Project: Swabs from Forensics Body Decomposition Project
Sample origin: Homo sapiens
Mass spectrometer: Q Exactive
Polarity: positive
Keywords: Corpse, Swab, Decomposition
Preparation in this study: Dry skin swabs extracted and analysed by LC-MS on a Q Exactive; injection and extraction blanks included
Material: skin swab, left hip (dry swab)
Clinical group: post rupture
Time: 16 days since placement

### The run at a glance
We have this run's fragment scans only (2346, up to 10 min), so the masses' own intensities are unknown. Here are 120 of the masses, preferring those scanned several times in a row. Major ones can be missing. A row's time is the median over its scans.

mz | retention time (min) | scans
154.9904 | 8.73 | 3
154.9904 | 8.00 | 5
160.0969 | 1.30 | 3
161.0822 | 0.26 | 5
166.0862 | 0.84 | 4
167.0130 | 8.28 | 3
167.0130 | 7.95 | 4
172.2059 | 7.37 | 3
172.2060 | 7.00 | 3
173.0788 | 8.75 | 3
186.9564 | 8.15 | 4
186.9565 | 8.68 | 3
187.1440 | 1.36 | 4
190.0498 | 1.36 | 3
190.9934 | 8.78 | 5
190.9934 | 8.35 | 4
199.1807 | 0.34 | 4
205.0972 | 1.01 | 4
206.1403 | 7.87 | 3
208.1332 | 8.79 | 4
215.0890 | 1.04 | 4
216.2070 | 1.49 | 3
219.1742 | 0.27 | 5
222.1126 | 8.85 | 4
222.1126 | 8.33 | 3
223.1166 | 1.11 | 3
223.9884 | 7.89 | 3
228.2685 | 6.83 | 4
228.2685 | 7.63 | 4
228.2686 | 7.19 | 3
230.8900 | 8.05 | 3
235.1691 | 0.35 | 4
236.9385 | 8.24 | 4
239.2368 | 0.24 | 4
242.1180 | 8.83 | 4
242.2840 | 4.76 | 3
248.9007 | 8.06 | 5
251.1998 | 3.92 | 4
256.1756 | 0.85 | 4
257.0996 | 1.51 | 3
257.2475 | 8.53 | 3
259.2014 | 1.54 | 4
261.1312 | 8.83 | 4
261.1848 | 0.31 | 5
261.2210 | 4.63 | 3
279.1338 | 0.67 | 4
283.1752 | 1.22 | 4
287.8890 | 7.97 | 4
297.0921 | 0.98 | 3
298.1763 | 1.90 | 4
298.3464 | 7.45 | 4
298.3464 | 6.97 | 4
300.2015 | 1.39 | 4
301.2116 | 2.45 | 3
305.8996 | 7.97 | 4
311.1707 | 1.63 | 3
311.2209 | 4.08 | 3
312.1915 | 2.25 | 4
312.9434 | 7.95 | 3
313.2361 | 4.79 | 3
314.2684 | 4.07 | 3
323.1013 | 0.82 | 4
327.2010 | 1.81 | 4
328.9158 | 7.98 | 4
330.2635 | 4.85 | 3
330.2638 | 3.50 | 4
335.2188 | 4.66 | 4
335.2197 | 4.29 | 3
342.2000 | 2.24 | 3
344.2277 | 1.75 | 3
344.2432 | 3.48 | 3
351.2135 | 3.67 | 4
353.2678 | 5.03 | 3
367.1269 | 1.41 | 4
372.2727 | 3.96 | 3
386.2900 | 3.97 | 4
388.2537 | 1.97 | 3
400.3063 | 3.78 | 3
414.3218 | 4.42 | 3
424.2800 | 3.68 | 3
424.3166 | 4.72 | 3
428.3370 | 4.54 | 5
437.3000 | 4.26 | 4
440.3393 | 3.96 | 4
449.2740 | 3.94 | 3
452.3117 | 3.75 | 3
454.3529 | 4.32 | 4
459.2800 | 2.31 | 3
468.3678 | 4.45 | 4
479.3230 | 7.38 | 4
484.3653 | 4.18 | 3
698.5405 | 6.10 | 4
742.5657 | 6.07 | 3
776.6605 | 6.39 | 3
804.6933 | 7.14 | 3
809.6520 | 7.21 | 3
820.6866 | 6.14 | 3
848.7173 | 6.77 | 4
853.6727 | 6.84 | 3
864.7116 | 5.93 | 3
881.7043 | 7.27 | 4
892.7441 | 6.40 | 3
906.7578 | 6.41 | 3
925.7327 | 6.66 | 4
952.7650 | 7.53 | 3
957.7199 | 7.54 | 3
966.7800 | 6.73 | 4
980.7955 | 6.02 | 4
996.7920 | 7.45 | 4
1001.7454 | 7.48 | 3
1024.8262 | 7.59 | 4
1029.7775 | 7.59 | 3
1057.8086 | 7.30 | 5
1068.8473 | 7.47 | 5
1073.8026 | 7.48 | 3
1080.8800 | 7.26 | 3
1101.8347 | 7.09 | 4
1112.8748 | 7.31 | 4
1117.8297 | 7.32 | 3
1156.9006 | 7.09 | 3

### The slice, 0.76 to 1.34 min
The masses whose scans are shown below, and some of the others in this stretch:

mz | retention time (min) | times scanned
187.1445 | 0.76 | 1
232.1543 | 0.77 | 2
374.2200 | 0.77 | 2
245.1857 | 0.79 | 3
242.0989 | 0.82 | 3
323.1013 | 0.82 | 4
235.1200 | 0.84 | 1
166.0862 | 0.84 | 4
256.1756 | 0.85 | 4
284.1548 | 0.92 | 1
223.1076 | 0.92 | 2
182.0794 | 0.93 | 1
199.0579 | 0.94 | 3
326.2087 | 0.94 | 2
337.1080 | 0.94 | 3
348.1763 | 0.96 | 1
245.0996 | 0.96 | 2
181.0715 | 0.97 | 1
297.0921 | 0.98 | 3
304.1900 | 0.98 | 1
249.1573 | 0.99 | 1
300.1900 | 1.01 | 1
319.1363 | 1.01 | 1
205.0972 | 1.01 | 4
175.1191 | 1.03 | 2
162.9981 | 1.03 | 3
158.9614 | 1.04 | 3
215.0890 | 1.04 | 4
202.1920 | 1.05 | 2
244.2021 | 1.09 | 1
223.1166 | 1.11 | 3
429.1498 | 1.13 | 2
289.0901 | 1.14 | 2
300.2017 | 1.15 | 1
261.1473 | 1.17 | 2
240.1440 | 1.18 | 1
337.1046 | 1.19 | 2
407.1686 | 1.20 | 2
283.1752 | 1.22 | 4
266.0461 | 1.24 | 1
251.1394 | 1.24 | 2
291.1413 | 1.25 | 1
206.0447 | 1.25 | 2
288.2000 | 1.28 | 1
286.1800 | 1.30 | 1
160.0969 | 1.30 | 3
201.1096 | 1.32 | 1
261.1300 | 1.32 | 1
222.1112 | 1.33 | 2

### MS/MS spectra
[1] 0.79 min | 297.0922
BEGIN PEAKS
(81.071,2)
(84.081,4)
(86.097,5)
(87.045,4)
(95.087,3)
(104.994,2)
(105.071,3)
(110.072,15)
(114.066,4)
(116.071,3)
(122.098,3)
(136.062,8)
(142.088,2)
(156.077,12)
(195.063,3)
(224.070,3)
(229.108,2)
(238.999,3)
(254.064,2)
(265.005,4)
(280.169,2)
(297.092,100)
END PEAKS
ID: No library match. Formula: undetermined. By mass alone: 156.077 C6H10N3O2+, 116.071 C5H10NO2+, 114.066 C4H8N3O+, 87.045 C4H7O2+, 86.097 C5H12N+, 84.081 C5H10N+. Often a marker: 86.097 (leucine or isoleucine immonium), 84.081 (lysine or pipecolate immonium); isomers are possible.

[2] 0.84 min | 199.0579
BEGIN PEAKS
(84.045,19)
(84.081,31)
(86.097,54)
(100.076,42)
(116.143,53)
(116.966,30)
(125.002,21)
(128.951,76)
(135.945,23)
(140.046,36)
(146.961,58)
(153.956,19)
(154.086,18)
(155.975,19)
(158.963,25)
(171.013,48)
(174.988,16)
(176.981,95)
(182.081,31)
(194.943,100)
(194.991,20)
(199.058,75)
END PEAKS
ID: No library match. Formula: undetermined.

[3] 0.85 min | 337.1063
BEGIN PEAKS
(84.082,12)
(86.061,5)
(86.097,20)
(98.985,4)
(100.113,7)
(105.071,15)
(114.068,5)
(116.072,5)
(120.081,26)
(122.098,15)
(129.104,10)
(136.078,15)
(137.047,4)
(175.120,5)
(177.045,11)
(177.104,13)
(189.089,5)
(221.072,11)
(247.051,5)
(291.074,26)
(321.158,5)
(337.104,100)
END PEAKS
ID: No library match. Formula: undetermined. By mass alone: 120.081 C8H10N+, 116.072 C5H10NO2+, 100.113 C6H14N+, 86.097 C5H12N+, 86.061 C4H8NO+. Often a marker: 120.081 (phenylalanine immonium), 86.097 (leucine or isoleucine immonium); isomers are possible.

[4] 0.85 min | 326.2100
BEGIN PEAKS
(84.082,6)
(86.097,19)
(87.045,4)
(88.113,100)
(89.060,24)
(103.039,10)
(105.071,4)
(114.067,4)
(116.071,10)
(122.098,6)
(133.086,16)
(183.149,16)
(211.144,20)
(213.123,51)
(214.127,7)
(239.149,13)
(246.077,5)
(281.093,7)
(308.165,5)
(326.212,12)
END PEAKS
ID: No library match. Tentative formulas, best first: C13H32N3O4S+ 0.12. By mass alone: 116.071 C5H10NO2+, 103.039 C4H7O3+, 89.060 C4H9O2+, 88.113 C5H14N+, 86.097 C5H12N+. Often a marker: 89.060 (polyethylene glycol unit), 86.097 (leucine or isoleucine immonium); isomers are possible.

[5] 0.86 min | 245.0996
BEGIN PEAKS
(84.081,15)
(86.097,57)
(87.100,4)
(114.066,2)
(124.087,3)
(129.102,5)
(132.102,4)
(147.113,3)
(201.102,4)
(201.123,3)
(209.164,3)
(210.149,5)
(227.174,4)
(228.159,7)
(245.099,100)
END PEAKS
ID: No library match. Formula: undetermined. By mass alone: 86.097 C5H12N+, 84.081 C5H10N+. Often a marker: 86.097 (leucine or isoleucine immonium), 84.081 (lysine or pipecolate immonium); isomers are possible.

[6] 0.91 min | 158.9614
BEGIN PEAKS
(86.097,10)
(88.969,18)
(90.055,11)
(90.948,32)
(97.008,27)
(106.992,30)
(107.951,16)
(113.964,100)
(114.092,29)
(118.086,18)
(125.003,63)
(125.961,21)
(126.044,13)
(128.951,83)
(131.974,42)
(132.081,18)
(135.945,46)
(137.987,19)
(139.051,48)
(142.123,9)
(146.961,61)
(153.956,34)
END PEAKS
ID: Likely salt cluster ion. (p = 0.80)

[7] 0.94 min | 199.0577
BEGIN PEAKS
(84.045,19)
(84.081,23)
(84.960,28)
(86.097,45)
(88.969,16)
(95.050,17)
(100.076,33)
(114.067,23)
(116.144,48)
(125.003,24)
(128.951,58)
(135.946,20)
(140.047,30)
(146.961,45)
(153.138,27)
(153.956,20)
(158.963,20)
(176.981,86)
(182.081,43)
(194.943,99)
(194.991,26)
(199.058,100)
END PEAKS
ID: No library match. Formula: undetermined.

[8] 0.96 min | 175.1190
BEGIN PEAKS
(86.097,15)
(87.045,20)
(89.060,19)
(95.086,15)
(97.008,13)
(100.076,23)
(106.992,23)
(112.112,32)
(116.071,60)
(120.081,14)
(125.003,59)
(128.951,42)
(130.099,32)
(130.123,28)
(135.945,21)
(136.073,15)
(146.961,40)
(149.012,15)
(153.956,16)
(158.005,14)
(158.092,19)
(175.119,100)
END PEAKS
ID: Ion C6H15N4O2+, likely [M+H]+ of C6H14N4O2; structure open. Much of the strong signal is not assigned to this ion.

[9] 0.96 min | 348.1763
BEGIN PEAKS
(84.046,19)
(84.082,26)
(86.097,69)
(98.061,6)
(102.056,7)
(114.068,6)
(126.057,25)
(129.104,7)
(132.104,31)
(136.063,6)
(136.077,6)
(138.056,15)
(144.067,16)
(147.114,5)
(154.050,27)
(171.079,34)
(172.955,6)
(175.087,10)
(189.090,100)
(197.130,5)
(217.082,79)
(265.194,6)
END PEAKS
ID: Ion C14H26N3O7+, likely [M+H]+ of C14H25N3O7; structure open. (p = 0.95).
Peaks: 84.082: C5H10N+; 86.097: C5H12N+; 98.061: C5H8NO+; 154.050: C7H8NO3+; 171.079: C10H9N3+•; 175.087: C10H11N2O+; 189.090: C10H11N3O+•; 217.082: C8H13N2O5+
Ranked candidates for C14H25N3O7 [M+H]+: Ser-Glu-Leu, CC(C)CC(NC(=O)C(CCC(=O)O)NC(=O)C(N)CO)C(=O)O 0.24; Ser-Glu-Ile, CCC(C)C(NC(=O)C(CCC(=O)O)NC(=O)C(N)CO)C(=O)O 0.07; other 0.69

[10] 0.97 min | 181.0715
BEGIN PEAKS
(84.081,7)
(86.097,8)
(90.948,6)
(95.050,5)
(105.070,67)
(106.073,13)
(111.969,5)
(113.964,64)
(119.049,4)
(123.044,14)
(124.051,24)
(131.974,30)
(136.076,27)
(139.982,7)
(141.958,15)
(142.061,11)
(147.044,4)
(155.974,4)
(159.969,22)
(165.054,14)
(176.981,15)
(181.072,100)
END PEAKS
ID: Best ion formula, uncertain: C7H9N4O2+. This spectrum alone may not be enough to confirm it. Much of the strong signal is not assigned to this ion.

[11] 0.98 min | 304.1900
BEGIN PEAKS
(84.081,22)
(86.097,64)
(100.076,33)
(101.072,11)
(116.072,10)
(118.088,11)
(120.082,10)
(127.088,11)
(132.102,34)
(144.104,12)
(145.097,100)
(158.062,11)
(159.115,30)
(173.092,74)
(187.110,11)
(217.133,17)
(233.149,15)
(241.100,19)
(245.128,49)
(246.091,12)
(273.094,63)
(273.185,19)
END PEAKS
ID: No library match. Formula: undetermined. By mass alone: 100.076 C5H10NO+, 86.097 C5H12N+, 84.081 C5H10N+. Often a marker: 86.097 (leucine or isoleucine immonium), 84.081 (lysine or pipecolate immonium); isomers are possible.

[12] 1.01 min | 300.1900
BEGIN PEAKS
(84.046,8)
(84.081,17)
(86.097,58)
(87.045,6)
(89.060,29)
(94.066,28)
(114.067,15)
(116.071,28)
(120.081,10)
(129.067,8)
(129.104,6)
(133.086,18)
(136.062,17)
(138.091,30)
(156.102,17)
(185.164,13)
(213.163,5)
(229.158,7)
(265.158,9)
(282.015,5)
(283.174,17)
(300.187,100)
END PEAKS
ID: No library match. Formula: undetermined. By mass alone: 120.081 C8H10N+, 116.071 C5H10NO2+, 94.066 C6H8N+, 89.060 C4H9O2+, 86.097 C5H12N+, 84.081 C5H10N+. Often a marker: 120.081 (phenylalanine immonium), 89.060 (polyethylene glycol unit), 86.097 (leucine or isoleucine immonium); isomers are possible.

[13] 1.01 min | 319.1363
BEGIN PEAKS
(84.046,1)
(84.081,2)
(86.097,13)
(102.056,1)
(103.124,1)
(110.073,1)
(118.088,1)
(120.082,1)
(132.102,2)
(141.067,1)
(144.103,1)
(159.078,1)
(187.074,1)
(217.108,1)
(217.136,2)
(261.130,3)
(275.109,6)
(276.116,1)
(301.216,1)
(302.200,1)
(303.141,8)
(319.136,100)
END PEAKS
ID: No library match. Formula: undetermined. By mass alone: 86.097 C5H12N+, 84.081 C5H10N+. Often a marker: 86.097 (leucine or isoleucine immonium); isomers are possible.

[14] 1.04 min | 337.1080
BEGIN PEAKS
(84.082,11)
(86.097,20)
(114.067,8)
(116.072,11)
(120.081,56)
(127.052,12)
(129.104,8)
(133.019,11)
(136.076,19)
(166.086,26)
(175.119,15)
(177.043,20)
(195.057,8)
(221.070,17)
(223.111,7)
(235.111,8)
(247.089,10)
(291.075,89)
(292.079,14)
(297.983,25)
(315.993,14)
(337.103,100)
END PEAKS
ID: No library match. Formula: undetermined. By mass alone: 120.081 C8H10N+, 86.097 C5H12N+. Often a marker: 120.081 (phenylalanine immonium), 86.097 (leucine or isoleucine immonium); isomers are possible.

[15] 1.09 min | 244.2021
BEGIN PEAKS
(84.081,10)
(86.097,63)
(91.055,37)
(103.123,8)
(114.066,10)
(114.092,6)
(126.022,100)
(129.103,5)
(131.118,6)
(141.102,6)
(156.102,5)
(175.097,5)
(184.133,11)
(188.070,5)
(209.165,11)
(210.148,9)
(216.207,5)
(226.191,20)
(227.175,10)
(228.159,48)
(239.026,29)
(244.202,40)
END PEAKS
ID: Best ion formula, uncertain: C12H26N3O2+.

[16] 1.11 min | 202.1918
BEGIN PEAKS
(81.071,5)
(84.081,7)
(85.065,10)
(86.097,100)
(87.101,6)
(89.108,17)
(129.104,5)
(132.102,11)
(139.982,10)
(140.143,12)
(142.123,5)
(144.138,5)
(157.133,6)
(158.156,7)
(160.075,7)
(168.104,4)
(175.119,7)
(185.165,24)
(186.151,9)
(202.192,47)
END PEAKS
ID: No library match. Tentative formulas, best first: C10H24N3O+ 0.88. The first would be C10H23N3O as [M+H]+. Assuming C10H24N3O+: assigned ions: 185.165 C10H21N2O+, 157.133 C8H17N2O+, 144.138 C8H18NO+, 142.123 C8H16NO+, 140.143 C9H18N+, 89.108 C4H13N2+, 86.097 C5H12N+, 85.065 C5H9O+, 84.081 C5H10N+, 81.071 C6H9+.

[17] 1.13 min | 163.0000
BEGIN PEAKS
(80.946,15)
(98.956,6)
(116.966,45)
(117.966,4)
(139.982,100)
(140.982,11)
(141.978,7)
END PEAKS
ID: Likely inorganic or metal-containing ion. (p = 0.80)

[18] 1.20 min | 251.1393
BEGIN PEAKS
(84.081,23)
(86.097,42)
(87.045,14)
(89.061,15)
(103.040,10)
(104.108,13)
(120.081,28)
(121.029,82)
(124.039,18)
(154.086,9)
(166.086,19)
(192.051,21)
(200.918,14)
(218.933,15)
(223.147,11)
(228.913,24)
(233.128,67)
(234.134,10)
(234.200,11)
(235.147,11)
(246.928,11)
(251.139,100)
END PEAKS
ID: Best ion formula, uncertain: C13H19N2O3+. (p = 0.78).
Peaks: 84.081: C5H10N+; 86.097: C5H12N+; 120.081: C8H10N+; 121.029: C7H5O2+; 124.039: C6H6NO2+; 154.086: C8H12NO2+; 166.086: C9H12NO2+; 233.128: C13H17N2O2+; 251.139: precursor

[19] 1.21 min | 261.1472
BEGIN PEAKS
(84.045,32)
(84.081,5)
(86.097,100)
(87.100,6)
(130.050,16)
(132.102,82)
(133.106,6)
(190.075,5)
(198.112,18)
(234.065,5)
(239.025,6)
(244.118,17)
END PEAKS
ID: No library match. Formula: undetermined. By mass alone: 86.097 C5H12N+, 84.081 C5H10N+, 84.045 C4H6NO+. Often a marker: 86.097 (leucine or isoleucine immonium), 84.045 (glutamate or glutamine fragment); isomers are possible.

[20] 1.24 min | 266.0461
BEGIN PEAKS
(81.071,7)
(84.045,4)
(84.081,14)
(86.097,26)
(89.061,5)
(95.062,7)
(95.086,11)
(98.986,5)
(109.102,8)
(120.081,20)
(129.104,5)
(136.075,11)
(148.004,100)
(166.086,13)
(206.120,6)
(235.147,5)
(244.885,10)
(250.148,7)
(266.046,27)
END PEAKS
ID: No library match. Formula: undetermined. By mass alone: 86.097 C5H12N+, 84.081 C5H10N+. Often a marker: 86.097 (leucine or isoleucine immonium); isomers are possible.

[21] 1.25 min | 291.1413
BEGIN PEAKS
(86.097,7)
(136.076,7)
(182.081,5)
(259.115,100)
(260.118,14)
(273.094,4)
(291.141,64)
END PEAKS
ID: Best ion formula, uncertain: C11H24NaO7+. This ion alone may not settle the call. (p = 0.60).
Peaks: 259.115: C10H20NaO6+; 291.141: precursor

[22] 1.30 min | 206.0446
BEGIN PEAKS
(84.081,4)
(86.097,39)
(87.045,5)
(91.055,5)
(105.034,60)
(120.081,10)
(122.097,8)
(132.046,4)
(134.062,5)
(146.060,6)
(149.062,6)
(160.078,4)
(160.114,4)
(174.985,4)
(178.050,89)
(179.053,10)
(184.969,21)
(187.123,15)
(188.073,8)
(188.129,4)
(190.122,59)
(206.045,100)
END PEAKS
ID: Ion C10H8NO4+, likely [M+H]+ of C10H7NO4; structure open.

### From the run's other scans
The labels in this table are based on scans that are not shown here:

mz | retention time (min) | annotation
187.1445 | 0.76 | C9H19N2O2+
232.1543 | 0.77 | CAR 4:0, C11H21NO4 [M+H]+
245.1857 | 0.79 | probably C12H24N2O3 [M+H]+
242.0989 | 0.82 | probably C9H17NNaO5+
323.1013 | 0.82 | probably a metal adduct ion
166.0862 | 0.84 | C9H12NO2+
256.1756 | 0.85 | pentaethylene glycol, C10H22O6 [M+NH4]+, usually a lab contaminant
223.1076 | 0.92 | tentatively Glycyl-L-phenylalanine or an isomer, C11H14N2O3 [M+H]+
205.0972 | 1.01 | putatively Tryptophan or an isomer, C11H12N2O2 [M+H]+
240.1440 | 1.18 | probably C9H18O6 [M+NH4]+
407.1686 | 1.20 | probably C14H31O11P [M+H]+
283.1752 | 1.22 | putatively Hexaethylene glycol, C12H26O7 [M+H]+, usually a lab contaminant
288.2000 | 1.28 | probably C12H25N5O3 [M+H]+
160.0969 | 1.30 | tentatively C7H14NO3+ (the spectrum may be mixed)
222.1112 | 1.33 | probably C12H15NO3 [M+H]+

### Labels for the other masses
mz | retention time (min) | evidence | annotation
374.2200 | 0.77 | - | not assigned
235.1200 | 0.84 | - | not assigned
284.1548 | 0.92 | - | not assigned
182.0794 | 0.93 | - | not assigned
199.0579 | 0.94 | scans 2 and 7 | not assigned
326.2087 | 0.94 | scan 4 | not assigned
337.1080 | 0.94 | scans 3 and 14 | not assigned
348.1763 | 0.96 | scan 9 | probably C14H25N3O7 [M+H]+
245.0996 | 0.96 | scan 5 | not assigned
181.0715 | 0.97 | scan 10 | tentatively C7H9N4O2+ (the spectrum may be mixed)
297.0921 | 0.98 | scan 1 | not assigned
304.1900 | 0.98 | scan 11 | not assigned
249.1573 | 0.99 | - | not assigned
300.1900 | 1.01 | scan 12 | not assigned
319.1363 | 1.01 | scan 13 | not assigned
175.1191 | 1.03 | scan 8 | probably C6H14N4O2 [M+H]+ (the spectrum may be mixed)
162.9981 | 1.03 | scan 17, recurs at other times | probably an inorganic or metal-containing ion (perhaps background, or a peak's tail)
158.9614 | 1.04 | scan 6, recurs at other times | probably a salt cluster ion (perhaps background, or a peak's tail)
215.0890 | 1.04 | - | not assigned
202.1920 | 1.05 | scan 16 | not assigned
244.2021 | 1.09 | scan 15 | tentatively C12H26N3O2+
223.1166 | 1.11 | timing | probably [M+H]+ of the molecule that gives 240.1440 (C9H18O6)
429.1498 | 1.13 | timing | probably [M+Na]+ of the molecule that gives 407.1686 (C14H31O11P)
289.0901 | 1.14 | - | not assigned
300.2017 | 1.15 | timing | probably [M+NH4]+ of the molecule that gives 283.1752 (putatively Hexaethylene glycol), usually a lab contaminant
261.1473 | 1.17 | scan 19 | not assigned
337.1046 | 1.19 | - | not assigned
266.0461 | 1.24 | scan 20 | not assigned
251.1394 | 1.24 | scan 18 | tentatively C13H19N2O3+
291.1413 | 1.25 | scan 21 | tentatively C11H24NaO7+
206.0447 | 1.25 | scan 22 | probably C10H7NO4 [M+H]+
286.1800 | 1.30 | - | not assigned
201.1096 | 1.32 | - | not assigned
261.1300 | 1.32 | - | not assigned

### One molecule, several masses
- At 1.18 min, 2 masses probably come from one molecule, C9H18O6: 240.1440 [M+NH4]+ and 223.1166 [M+H]+.
- At 1.20 min, 2 masses probably come from one molecule, C14H31O11P: 407.1686 [M+H]+ and 429.1498 [M+Na]+.
- At 1.22 min, 2 masses probably come from one molecule, putatively Hexaethylene glycol (C12H26O7), usually a lab contaminant: 283.1752 [M+H]+ and 300.2017 [M+NH4]+.